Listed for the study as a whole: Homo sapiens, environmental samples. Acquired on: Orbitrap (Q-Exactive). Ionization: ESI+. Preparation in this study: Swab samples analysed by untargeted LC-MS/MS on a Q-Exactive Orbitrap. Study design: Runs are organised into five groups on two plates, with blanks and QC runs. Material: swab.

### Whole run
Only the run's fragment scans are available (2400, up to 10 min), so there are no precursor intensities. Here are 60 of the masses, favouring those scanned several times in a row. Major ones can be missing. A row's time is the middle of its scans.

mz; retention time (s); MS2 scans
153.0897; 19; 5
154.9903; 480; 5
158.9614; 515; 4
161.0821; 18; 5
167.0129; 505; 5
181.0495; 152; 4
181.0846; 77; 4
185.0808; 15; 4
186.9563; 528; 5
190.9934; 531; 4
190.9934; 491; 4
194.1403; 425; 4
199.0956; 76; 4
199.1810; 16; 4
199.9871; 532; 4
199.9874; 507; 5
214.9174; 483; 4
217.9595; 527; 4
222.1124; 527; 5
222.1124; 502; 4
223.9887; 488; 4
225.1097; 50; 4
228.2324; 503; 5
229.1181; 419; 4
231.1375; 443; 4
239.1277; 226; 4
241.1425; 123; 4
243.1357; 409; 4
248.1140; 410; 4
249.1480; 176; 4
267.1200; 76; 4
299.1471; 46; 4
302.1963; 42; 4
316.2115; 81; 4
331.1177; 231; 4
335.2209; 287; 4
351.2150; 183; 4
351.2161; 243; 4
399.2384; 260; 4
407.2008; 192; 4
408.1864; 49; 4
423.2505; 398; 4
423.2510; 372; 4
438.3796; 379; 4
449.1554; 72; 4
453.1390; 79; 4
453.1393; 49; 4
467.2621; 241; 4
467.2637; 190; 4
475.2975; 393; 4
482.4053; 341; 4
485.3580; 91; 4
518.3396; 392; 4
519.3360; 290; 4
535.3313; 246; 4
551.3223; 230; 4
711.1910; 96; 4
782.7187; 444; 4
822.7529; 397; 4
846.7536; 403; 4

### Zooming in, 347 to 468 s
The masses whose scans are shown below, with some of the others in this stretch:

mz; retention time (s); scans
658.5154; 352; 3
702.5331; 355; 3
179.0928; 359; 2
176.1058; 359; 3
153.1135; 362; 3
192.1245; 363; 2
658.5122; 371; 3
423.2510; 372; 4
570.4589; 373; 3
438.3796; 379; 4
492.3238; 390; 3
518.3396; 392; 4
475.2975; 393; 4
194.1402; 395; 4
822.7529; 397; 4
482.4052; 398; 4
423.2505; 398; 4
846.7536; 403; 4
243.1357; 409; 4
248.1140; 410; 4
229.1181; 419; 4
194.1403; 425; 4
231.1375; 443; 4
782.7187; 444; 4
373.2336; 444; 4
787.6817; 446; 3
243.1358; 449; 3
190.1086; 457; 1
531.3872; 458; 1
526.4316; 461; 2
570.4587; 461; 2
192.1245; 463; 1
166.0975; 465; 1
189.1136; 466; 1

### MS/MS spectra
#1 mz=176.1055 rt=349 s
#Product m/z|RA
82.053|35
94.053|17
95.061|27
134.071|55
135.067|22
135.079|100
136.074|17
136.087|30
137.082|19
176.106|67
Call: Small ions: 137.082 C6H9N4+, 136.087 C7H10N3+, 134.071 C7H8N3+.

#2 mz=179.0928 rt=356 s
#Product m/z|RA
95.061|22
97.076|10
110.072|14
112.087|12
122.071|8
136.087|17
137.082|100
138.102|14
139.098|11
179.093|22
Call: C8H11N4O+; most likely C8H10N4O as [M+H]+. No structure assigned.
Peak formulas, by exact mass: 179.093 C8H11N4O+ precursor; 137.082 C6H9N4+ loss of C2H2O; 136.087 C7H10N3+ loss of HNCO; 122.071 C6H8N3+ loss of C2H3NO; 112.087 C5H10N3+ loss of C3HNO; 110.072 C5H8N3+ loss of C3H3NO; 97.076 C5H9N2+ loss of C3H2N2O; 95.061 C5H7N2+ loss of C3H4N2O

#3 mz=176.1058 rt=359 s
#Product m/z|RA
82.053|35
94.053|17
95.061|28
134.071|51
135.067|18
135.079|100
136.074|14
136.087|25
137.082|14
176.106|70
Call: Small ions: 137.082 C6H9N4+, 136.087 C7H10N3+, 134.071 C7H8N3+.

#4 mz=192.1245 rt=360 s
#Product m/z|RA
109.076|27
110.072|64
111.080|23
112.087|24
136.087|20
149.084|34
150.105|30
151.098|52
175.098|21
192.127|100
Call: Precursor loses NH3 to 175.098. Small ions: 151.098 C7H11N4+, 136.087 C7H10N3+, 109.076 C6H9N2+.

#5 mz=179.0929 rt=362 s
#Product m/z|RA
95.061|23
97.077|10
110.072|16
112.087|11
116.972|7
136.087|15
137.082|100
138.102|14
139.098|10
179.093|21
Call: C8H11N4O+; most likely C8H10N4O as [M+H]+. No structure assigned.
Peak formulas, by exact mass: 179.093 C8H11N4O+ precursor; 137.082 C6H9N4+ loss of C2H2O; 136.087 C7H10N3+ loss of HNCO; 112.087 C5H10N3+ loss of C3HNO; 110.072 C5H8N3+ loss of C3H3NO; 97.077 C5H9N2+ loss of C3H2N2O; 95.061 C5H7N2+ loss of C3H4N2O

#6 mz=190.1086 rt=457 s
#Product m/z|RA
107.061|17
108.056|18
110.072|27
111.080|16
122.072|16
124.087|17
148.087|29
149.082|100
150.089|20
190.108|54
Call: Ion formula C9H12N5+; adduct and structure open.
Peak formulas, by exact mass: 190.108 C9H12N5+ precursor; 150.089 C7H10N4+•; 149.082 C7H9N4+ loss of C2H3N; 148.087 C8H10N3+ loss of CH2N2; 124.087 C6H10N3+ loss of C3H2N2; 122.072 C6H8N3+ loss of C3H4N2; 110.072 C5H8N3+ loss of C4H4N2; 108.056 C5H6N3+ loss of C4H6N2; 107.061 C6H7N2+ loss of C3H5N3

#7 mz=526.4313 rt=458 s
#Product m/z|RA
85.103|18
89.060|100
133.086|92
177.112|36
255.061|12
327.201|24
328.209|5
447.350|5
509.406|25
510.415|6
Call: C27H60NO8+; most likely C27H56O8 as [M+NH4]+. No structure assigned. Class: Organooxygen compounds.
Peak formulas, by exact mass: 509.406 C27H57O8+ loss of NH3; 327.201 C14H31O8+
Chance of each structure for C27H56O8 [M+NH4]+: CCCCCCCCCCCCCOCCOCCOCCOCCOCCOCCOCCO, p=19%; CCCCCCCCCCCC(C)OCCOCCOCCOCCOCCOCCOCCO (in silico), p=10%; not listed, p=71%

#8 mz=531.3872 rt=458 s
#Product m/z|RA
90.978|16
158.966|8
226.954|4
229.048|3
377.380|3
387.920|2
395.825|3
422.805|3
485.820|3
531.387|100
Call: Ion formula C27H56NaO8+; adduct and structure open. This ion alone may not settle the call.

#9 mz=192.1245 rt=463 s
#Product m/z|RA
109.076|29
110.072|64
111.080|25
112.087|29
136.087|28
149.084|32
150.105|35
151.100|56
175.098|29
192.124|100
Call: Ion formula C9H14N5+; adduct and structure open.
Peak formulas, by exact mass: 192.124 C9H14N5+ precursor; 175.098 C9H11N4+ loss of NH3; 136.087 C7H10N3+ loss of C2H4N2; 112.087 C5H10N3+ loss of C4H4N2; 110.072 C5H8N3+ loss of C4H6N2; 109.076 C6H9N2+ loss of C3H5N3

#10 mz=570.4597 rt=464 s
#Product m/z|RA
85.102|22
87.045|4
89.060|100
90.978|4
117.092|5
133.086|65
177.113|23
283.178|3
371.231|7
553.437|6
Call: C29H64NO9+; most likely C29H60O9 as [M+NH4]+. No structure assigned. Class: Organooxygen compounds.
Peak formulas, by exact mass: 177.113 C8H17O4+; 89.060 C4H9O2+; 85.102 C6H13+
Chance of each structure for C29H60O9 [M+NH4]+: CCCCCCCCCCCC(C)OCCOCCOCCOCCOCCOCCOCCOCCO, p=26%; CCCCCCCCCCCCCOCCOCCOCCOCCOCCOCCOCCOCCO, p=14%; CCCCCCCCCCC(CC)OCCOCCOCCOCCOCCOCCOCCOCCO (in silico), p=4%; CCCCCCC(CCCCCC)OCCOCCOCCOCCOCCOCCOCCOCCO (in silico), p=3%; not listed, p=53%

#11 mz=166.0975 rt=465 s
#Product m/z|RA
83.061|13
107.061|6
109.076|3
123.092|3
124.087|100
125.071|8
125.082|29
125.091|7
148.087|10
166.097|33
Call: Ion formula C8H12N3O+; adduct and structure open.
Peak formulas, by exact mass: 166.097 C8H12N3O+ precursor; 148.087 C8H10N3+ loss of H2O; 125.071 C6H9N2O+ loss of C2H3N; 124.087 C6H10N3+ loss of C2H2O; 107.061 C6H7N2+ loss of C2H5NO; 83.061 C4H7N2+ loss of C4H5NO

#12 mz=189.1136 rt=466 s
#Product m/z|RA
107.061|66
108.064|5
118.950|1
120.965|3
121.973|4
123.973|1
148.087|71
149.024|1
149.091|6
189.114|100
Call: Ion formula C10H13N4+; adduct and structure open.
Peak formulas, by exact mass: 189.114 C10H13N4+ precursor; 148.087 C8H10N3+ loss of C2H3N; 107.061 C6H7N2+ loss of C4H6N2

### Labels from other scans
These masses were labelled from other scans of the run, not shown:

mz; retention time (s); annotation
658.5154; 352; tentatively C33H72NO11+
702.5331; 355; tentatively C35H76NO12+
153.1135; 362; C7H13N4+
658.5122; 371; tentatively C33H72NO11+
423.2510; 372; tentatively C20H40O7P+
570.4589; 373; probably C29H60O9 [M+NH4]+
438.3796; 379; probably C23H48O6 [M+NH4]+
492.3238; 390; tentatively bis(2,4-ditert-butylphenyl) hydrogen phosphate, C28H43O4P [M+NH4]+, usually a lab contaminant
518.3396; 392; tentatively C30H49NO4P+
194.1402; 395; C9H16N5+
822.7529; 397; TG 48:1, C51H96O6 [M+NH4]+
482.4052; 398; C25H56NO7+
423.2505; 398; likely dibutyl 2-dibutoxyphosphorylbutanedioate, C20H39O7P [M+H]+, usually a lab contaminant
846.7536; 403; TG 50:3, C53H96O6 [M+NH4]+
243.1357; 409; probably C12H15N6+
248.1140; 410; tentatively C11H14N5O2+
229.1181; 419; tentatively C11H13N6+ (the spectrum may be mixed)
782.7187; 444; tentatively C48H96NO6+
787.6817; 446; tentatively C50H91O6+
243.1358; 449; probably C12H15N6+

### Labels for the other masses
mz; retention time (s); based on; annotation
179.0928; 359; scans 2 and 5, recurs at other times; probably C8H10N4O [M+H]+ (perhaps background, or a peak's tail)
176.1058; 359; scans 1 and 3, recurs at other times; unlabelled (perhaps background, or a peak's tail)
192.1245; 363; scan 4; unlabelled
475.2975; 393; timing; probably [M+H]+ of the molecule that gives 492.3238 (C28H43O4P), usually a lab contaminant
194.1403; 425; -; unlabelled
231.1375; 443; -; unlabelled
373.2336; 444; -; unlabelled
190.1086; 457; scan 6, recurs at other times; C9H12N5+ (perhaps background, or a peak's tail)
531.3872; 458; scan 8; probably C27H56NaO8+
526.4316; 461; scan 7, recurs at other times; probably C27H56O8 [M+NH4]+ (perhaps background, or a peak's tail)
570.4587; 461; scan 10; probably C29H60O9 [M+NH4]+
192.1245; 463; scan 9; C9H14N5+
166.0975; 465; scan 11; C8H12N3O+
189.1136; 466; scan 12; C10H13N4+

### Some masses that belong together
- At 390 s, 2 masses probably come from one molecule, tentatively bis(2,4-ditert-butylphenyl) hydrogen phosphate (C28H43O4P), usually a lab contaminant: 492.3238 [M+NH4]+ and 475.2975 [M+H]+.